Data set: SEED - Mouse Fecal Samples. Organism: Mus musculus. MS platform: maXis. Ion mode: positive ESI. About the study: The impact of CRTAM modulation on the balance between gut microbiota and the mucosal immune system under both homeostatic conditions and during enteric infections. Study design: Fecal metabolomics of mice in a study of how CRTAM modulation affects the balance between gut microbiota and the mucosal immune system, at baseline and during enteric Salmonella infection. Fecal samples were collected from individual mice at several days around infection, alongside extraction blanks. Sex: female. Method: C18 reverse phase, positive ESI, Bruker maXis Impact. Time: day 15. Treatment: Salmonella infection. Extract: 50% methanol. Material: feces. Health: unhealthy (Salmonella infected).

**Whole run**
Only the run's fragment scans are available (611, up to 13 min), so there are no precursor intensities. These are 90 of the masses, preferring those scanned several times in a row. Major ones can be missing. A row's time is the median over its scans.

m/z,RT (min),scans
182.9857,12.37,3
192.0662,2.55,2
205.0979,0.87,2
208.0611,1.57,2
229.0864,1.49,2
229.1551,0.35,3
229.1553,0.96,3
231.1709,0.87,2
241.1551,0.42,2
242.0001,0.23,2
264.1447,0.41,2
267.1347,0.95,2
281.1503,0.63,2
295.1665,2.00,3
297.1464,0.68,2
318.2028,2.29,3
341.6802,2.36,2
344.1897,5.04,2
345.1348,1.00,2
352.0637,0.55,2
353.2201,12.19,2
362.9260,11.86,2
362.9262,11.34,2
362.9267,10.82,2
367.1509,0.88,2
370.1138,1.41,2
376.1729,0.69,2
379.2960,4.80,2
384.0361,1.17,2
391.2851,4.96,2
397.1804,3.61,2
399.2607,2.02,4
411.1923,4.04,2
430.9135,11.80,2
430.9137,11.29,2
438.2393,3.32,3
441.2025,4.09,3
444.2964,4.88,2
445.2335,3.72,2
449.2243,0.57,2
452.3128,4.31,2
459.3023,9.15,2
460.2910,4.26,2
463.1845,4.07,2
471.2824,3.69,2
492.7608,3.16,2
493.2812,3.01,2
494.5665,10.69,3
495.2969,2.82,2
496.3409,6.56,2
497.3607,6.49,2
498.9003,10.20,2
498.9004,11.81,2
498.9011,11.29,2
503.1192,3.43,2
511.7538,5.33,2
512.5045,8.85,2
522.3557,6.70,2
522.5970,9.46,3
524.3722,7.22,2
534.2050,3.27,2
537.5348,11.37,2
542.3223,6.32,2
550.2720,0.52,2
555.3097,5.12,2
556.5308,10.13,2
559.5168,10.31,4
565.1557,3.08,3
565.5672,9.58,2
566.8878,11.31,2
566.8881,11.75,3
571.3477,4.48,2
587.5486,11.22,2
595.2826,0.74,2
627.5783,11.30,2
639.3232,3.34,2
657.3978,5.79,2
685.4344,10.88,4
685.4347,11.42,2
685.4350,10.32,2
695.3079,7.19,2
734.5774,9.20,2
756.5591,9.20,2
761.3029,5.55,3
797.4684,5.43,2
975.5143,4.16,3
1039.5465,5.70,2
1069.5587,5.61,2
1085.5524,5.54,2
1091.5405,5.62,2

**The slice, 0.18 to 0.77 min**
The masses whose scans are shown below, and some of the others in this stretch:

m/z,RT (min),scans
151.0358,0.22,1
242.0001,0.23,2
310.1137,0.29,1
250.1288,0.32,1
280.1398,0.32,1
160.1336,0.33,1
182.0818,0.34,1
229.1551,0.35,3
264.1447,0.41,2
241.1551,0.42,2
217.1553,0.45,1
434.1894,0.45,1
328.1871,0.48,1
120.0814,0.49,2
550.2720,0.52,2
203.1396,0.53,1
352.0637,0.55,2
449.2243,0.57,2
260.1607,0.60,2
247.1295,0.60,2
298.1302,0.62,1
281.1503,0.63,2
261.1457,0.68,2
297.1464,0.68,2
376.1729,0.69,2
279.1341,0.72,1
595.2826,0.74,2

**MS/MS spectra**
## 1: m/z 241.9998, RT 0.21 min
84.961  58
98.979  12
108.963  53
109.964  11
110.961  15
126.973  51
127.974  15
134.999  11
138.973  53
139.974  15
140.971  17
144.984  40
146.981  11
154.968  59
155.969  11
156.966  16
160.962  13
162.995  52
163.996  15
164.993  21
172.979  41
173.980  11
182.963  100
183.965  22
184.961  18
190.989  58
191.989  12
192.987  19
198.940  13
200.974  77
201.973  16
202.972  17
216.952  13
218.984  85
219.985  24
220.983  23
Reads as inorganic or metal-containing ion.

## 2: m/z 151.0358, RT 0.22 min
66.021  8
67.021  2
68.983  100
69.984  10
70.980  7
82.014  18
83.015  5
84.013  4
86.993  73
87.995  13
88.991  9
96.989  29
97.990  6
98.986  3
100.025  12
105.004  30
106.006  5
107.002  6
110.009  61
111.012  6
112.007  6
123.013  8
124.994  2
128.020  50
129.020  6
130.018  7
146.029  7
Likely magnesium adduct ion: MgC5H7N2O2+.

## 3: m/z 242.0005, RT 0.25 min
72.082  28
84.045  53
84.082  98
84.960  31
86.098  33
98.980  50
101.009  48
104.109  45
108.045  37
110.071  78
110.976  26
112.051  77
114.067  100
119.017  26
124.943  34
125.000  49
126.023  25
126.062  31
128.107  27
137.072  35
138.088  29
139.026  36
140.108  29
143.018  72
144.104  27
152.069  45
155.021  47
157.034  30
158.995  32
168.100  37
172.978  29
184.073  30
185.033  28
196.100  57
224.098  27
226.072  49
Reads as inorganic or metal-containing ion. This scan alone may not settle the call.

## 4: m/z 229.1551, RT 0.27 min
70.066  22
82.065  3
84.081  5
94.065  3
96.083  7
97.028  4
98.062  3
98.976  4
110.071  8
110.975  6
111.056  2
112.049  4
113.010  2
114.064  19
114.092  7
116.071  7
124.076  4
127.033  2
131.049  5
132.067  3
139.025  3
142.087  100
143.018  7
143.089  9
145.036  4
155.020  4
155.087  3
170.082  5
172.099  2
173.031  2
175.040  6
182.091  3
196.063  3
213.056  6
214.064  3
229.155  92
C11H21N2O3+; most likely C11H20N2O3 as [M+H]+. No structure assigned.
Peaks:
- 70.066 = C4H8N+
- 84.081 = C5H10N+
- 114.092 = C6H12NO+
- 116.071 = C5H10NO2+
- 124.076 = C7H10NO+
- 142.087 = C7H12NO2+ (loss of C4H9NO)
- 170.082 = C8H12NO3+ (loss of C3H9N)
- 229.155 = precursor

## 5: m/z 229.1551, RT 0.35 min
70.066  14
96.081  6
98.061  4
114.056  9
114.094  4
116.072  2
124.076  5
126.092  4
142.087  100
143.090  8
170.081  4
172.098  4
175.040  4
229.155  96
Tentatively Tmap, CC(C(=O)N1CCCC1C(=O)[O-])[N+](C)(C)C (C11H21N2O3, [M]+).
Peaks:
- 70.066 = C4H8N+
- 96.081 = C6H10N+
- 98.061 = C5H8NO+
- 114.056 = C5H8NO2+
- 124.076 = C7H10NO+
- 126.092 = C7H12NO+
- 142.087 = C7H12NO2+ (loss of C4H9NO)
- 229.155 = precursor
Candidates, with the chance of each:
- Tmap, CC(C(=O)N1CCCC1C(=O)[O-])[N+](C)(C)C as [M]+ (0.67)
- C[N+](C)(C)CCC(=O)N1CCCC1C(=O)O as [M]+ (in silico) (0.03)
- none of these (0.30)

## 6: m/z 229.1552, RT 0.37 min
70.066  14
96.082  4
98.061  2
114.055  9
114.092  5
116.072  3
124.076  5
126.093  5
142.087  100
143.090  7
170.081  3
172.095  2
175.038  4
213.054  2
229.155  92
Tentatively Tmap, CC(C(=O)N1CCCC1C(=O)[O-])[N+](C)(C)C (C11H21N2O3, [M]+).
Peaks:
- 70.066 = C4H8N+
- 114.055 = C5H8NO2+
- 114.092 = C6H12NO+
- 124.076 = C7H10NO+
- 126.093 = C7H12NO+
- 142.087 = C7H12NO2+ (loss of C4H9NO)
- 229.155 = precursor
Candidates, with the chance of each:
- Tmap, CC(C(=O)N1CCCC1C(=O)[O-])[N+](C)(C)C as [M]+ (0.68)
- C[N+](C)(C)CCC(=O)N1CCCC1C(=O)O as [M]+ (in silico) (0.03)
- none of these (0.29)

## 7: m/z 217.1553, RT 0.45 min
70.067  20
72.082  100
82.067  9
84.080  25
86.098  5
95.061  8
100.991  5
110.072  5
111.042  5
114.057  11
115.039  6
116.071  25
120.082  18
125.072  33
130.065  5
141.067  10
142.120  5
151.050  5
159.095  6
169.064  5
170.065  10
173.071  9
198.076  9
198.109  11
C10H21N2O3+; most likely C10H20N2O3 as [M+H]+. No structure assigned. Class: Carboxylic acids and derivatives.
Peaks:
- 72.082 = C4H10N+
- 84.080 = C5H10N+
- 95.061 = C5H7N2+
- 115.039 = C5H7O3+
- 116.071 = C5H10NO2+
- 120.082 = C8H10N+

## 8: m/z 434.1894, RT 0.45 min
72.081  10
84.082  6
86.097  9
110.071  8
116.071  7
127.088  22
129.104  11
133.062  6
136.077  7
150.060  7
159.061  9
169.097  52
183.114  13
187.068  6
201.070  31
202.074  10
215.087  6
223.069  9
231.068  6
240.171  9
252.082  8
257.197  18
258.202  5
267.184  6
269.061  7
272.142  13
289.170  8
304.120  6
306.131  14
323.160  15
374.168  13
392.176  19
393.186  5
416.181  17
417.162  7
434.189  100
C17H32N5O4S2+; most likely C17H31N5O4S2 as [M+H]+. No structure assigned. This scan alone may not settle the call.
Peaks:
- 72.081 = C4H10N+
- 86.097 = C5H12N+
- 110.071 = C5H8N3+
- 116.071 = C5H10NO2+
- 127.088 = C6H11N2O+
- 133.062 = C4H9N2O3+
- 150.060 = C5H12NO2S+
- 169.097 = C8H13N2O2+
- 183.114 = C9H15N2O2+
- 223.069 = C6H15N4OS2+
- 240.171 = C12H22N3O2+
- 252.082 = C11H14N3O2S+
- 257.197 = C12H25N4O2+
- 269.061 = C11H13N2O4S+
- 289.170 = C12H25N4O2S+
- 304.120 = C11H20N4O4S+•
- 306.131 = C12H24N3O2S2+
- 374.168 = C15H28N5O2S2+ (loss of C2H4O2)
- 416.181 = C17H30N5O3S2+ (loss of H2O)
- 417.162 = C17H29N4O4S2+ (loss of NH3)
- 434.189 = precursor

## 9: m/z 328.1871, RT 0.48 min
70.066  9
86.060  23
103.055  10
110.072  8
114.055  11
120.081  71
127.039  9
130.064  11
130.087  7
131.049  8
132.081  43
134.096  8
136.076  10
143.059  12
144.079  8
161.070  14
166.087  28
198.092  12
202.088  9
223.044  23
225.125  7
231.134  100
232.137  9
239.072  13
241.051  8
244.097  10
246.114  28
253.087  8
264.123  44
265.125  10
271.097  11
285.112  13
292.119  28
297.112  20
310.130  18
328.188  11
Low-mass fragments fit 136.076 C8H10NO+, 132.081 C9H10N+, 120.081 C8H10N+, 114.055 C5H8NO2+, 103.055 C8H7+, 86.060 C4H8NO+, 70.066 C4H8N+. Commonly read as 120.081 (phenylalanine immonium), though other structures fit.

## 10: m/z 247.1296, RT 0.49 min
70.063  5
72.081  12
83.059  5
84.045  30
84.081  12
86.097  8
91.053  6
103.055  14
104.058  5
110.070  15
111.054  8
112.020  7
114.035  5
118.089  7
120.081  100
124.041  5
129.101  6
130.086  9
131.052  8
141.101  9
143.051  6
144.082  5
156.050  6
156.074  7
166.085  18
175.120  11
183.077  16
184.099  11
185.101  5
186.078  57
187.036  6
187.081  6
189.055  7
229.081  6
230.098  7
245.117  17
C10H19N2O5+; most likely C10H18N2O5 as [M+H]+. No structure assigned. Class: Carboxylic acids and derivatives. This scan alone may not settle the call.
Peaks:
- 72.081 = C4H10N+
- 84.045 = C4H6NO+
- 84.081 = C5H10N+
- 86.097 = C5H12N+
- 103.055 = C8H7+
- 120.081 = C8H10N+
- 130.086 = C6H12NO2+
- 183.077 = C8H11N2O3+
- 184.099 = C9H14NO3+ (loss of CH5NO2)
Candidates for C10H18N2O5 [M+H]+, with the chance of each:
- gamma-glutamylvaline, CC(C)C(NC(=O)CCC(N)C(=O)O)C(=O)O (0.33)
- 2-amino-5-[[(1S)-1-carboxybutyl]amino]-5-oxopentanoic acid, CCCC(NC(=O)CCC(N)C(=O)O)C(=O)O (0.11)
- H-glu-val-oh, CC(C)C(NC(=O)C(N)CCC(=O)O)C(=O)O (0.04)
- none of these (0.52)

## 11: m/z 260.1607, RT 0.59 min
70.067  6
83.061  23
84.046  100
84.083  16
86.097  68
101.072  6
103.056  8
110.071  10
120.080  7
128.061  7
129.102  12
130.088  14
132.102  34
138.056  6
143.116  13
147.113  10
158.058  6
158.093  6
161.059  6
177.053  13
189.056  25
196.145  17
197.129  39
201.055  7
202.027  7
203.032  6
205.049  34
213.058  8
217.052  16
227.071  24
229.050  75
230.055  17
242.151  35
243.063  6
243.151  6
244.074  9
The ion is C11H22N3O4+. This scan alone may not settle the call. Much of the strong signal is not assigned to this ion.

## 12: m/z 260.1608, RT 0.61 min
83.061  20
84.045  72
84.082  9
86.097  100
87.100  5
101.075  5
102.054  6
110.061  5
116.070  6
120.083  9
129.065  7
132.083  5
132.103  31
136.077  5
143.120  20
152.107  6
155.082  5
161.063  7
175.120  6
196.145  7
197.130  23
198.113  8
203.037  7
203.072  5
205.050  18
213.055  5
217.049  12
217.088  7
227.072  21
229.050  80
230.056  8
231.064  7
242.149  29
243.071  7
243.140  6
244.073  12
C11H22N3O4+; most likely C11H21N3O4 as [M+H]+. No structure assigned. Class: Carboxylic acids and derivatives. This scan alone may not settle the call.
Peaks:
- 83.061 = C4H7N2+
- 84.045 = C4H6NO+
- 84.082 = C5H10N+
- 86.097 = C5H12N+
- 132.103 = C6H14NO2+
- 152.107 = C9H14NO+
- 155.082 = C7H11N2O2+
- 196.145 = C10H18N3O+ (loss of CH2O2 + H2O)
- 197.130 = C10H17N2O2+ (loss of CH5NO2)
- 198.113 = C10H16NO3+ (loss of CH6N2O)

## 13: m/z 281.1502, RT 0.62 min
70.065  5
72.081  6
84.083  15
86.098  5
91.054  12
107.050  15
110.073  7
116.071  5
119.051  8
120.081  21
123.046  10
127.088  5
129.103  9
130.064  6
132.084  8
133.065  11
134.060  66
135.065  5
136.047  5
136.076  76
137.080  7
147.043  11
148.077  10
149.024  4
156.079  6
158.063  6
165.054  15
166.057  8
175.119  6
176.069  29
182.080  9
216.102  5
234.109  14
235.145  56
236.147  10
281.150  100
C14H21N2O4+; most likely C14H20N2O4 as [M+H]+. No structure assigned. Class: Carboxylic acids and derivatives.
Peaks:
- 70.065 = C4H8N+
- 72.081 = C4H10N+
- 91.054 = C7H7+
- 107.050 = C7H7O+
- 116.071 = C5H10NO2+
- 120.081 = C8H10N+
- 129.103 = C6H13N2O+
- 133.065 = C9H9O+
- 134.060 = C8H8NO+
- 136.076 = C8H10NO+
- 148.077 = C9H10NO+
- 149.024 = C8H5O3+
- 216.102 = C13H14NO2+
- 235.145 = C13H19N2O2+ (loss of CH2O2)
- 281.150 = precursor
Candidates for C14H20N2O4 [M+H]+, with the chance of each:
- CCCNCC(=O)NC(Cc1ccc(O)cc1)C(=O)O (0.11)
- CC(C)NCC(=O)NC(Cc1ccc(O)cc1)C(=O)O (0.08)
- 2-(5-aminopentanoylamino)-3-(4-hydroxyphenyl)propanoic acid, NCCCCC(=O)NC(Cc1ccc(O)cc1)C(=O)O (0.07)
- none of these (0.74)

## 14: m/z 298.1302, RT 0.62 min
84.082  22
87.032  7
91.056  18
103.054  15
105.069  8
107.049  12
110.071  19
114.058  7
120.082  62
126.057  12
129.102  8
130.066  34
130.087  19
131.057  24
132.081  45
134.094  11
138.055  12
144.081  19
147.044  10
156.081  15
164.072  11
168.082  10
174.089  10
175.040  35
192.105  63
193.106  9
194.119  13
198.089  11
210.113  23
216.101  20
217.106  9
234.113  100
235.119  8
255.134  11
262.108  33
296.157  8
C14H20NO6+; most likely C14H19NO6 as [M+H]+. No structure assigned.
Peaks:
- 84.082 = C5H10N+
- 103.054 = C8H7+
- 107.049 = C7H7O+
- 120.082 = C8H10N+
- 130.066 = C9H8N+
- 130.087 = C6H12NO2+
- 132.081 = C9H10N+
- 138.055 = C7H8NO2+
- 144.081 = C10H10N+
- 147.044 = C9H7O2+
- 156.081 = C11H10N+
- 164.072 = C9H10NO2+
- 168.082 = C12H10N+
- 194.119 = C11H16NO2+
- 198.089 = C10H14O4+•
- 210.113 = C11H16NO3+ (loss of C3H4O3)
- 234.113 = C13H16NO3+ (loss of CH2O2 + H2O)
- 262.108 = C14H16NO4+ (loss of 2 H2O)
Candidates for C14H19NO6 [M+H]+, with the chance of each:
- O=C(O)C(Cc1ccccc1)NCC(=O)C(O)C(O)CO (0.22)
- O=C(O)C(Cc1ccccc1)NCC1(O)OCC(O)C1O (0.18)
- O=CC(NC(Cc1ccccc1)C(=O)O)C(O)C(O)CO (in silico) (0.03)
- none of these (0.57)

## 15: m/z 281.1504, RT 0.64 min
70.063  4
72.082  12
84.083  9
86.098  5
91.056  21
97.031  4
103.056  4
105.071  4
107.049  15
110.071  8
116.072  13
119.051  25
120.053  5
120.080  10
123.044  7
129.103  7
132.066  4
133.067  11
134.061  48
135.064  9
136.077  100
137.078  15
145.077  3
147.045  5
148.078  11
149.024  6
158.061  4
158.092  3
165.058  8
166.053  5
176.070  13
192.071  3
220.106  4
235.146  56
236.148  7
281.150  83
C14H21N2O4+; most likely C14H20N2O4 as [M+H]+. No structure assigned. This scan alone may not settle the call.
Peaks:
- 72.082 = C4H10N+
- 86.098 = C5H12N+
- 91.056 = C7H7+
- 107.049 = C7H7O+
- 116.072 = C5H10NO2+
- 123.044 = C7H7O2+
- 129.103 = C6H13N2O+
- 132.066 = C5H10NO3+
- 134.061 = C8H8NO+
- 136.077 = C8H10NO+
- 147.045 = C9H7O2+
- 149.024 = C8H5O3+
- 235.146 = C13H19N2O2+ (loss of CH2O2)
- 281.150 = precursor

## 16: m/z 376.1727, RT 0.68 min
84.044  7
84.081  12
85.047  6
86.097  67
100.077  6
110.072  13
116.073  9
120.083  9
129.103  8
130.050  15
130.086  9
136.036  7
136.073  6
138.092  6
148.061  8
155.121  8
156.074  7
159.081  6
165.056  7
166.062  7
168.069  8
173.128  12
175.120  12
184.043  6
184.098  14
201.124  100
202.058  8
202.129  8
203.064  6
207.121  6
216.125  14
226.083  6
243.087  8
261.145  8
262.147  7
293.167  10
Tentative composition C15H26N3O8+.
Peaks:
- 84.044 = C4H6NO+
- 84.081 = C5H10N+
- 86.097 = C5H12N+
- 110.072 = C5H8N3+
- 129.103 = C6H13N2O+
- 130.050 = C5H8NO3+
- 130.086 = C6H12NO2+
- 136.073 = C3H10N3O3+
- 138.092 = C8H12NO+
- 148.061 = C5H10NO4+
- 159.081 = C11H11O+
- 165.056 = C9H9O3+
- 166.062 = C7H8N3O2+
- 173.128 = C8H17N2O2+
- 184.098 = C9H14NO3+
- 201.124 = C9H17N2O3+
- 226.083 = C9H12N3O4+
- 243.087 = C11H15O6+
- 261.145 = C11H21N2O5+
Candidates for C15H25N3O8 [M+H]+, with the chance of each:
- Leu-Asp-Glu, CC(C)CC(N)C(=O)NC(CC(=O)O)C(=O)NC(CCC(=O)O)C(=O)O (0.23)
- Asp-Ile-Glu, CCC(C)C(NC(=O)C(N)CC(=O)O)C(=O)NC(CCC(=O)O)C(=O)O (0.09)
- Asp-Leu-Glu, CC(C)CC(NC(=O)C(N)CC(=O)O)C(=O)NC(CCC(=O)O)C(=O)O (0.06)
- Ile-Asp-Glu, CCC(C)C(N)C(=O)NC(CC(=O)O)C(=O)NC(CCC(=O)O)C(=O)O (0.03)
- none of these (0.59)

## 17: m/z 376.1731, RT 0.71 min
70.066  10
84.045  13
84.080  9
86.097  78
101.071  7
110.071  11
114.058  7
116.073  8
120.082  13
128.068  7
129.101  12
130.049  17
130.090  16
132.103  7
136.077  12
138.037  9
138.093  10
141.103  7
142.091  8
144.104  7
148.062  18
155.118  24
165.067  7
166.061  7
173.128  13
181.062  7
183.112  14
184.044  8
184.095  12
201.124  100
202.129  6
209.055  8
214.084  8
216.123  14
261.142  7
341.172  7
Tentative composition C15H26N3O8+.
Peaks:
- 70.066 = C4H8N+
- 84.045 = C4H6NO+
- 86.097 = C5H12N+
- 101.071 = C4H9N2O+
- 110.071 = C5H8N3+
- 120.082 = C8H10N+
- 132.103 = C6H14NO2+
- 136.077 = C8H10NO+
- 141.103 = C7H13N2O+
- 155.118 = C8H15N2O+
- 165.067 = C8H9N2O2+
- 166.061 = C7H8N3O2+
- 173.128 = C8H17N2O2+
- 181.062 = C8H9N2O3+
- 201.124 = C9H17N2O3+
- 214.084 = C8H12N3O4+
Candidates for C15H25N3O8 [M+H]+, with the chance of each:
- Leu-Asp-Glu, CC(C)CC(N)C(=O)NC(CC(=O)O)C(=O)NC(CCC(=O)O)C(=O)O (0.23)
- Asp-Ile-Glu, CCC(C)C(NC(=O)C(N)CC(=O)O)C(=O)NC(CCC(=O)O)C(=O)O (0.08)
- Asp-Leu-Glu, CC(C)CC(NC(=O)C(N)CC(=O)O)C(=O)NC(CCC(=O)O)C(=O)O (0.04)
- none of these (0.65)

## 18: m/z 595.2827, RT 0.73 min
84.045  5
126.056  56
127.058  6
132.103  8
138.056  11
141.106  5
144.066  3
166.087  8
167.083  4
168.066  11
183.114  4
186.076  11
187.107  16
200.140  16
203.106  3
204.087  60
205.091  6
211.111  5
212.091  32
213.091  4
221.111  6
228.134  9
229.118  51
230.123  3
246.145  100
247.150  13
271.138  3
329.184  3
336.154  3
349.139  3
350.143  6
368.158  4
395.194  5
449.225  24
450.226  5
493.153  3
C24H43N4O13+; most likely C24H42N4O13 as [M+H]+. No structure assigned.
Peaks:
- 84.045 = C4H6NO+
- 126.056 = C6H8NO2+
- 132.103 = C6H14NO2+
- 138.056 = C7H8NO2+
- 166.087 = C9H12NO2+
- 167.083 = C8H11N2O2+
- 168.066 = C8H10NO3+
- 183.114 = C9H15N2O2+
- 186.076 = C6H10N4O3+•
- 187.107 = C8H15N2O3+
- 200.140 = C9H18N3O2+
- 204.087 = C8H14NO5+
- 213.091 = C14H13O2+
- 229.118 = C10H17N2O4+
- 246.145 = C10H20N3O4+
- 350.143 = C9H24N3O11+
- 368.158 = C14H26NO10+
- 395.194 = C17H31O10+

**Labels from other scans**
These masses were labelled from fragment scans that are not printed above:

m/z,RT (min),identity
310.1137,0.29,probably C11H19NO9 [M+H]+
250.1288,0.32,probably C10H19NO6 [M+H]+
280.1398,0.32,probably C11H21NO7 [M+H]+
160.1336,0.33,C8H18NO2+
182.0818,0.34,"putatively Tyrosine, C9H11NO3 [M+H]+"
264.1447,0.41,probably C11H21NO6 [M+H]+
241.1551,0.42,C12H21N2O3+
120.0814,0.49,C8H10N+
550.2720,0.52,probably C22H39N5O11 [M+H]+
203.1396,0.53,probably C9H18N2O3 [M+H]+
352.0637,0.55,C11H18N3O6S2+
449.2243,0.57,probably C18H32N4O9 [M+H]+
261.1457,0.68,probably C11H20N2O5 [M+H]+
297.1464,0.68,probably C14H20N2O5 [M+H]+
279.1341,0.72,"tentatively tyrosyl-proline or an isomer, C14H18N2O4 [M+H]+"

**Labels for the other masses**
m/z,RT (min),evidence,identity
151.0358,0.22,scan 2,probably a magnesium adduct ion
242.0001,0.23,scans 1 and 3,probably an inorganic or metal-containing ion
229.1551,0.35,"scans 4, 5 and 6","tentatively Tmap, C11H21N2O3 [M]+"
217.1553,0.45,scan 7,probably C10H20N2O3 [M+H]+
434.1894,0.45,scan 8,probably C17H31N5O4S2 [M+H]+
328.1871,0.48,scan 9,no label
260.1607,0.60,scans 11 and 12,probably C11H21N3O4 [M+H]+
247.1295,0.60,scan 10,probably C10H18N2O5 [M+H]+
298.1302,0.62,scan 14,probably C14H19NO6 [M+H]+
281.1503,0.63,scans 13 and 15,probably C14H20N2O4 [M+H]+
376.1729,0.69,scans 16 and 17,tentatively C15H26N3O8+
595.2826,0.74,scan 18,probably C24H42N4O13 [M+H]+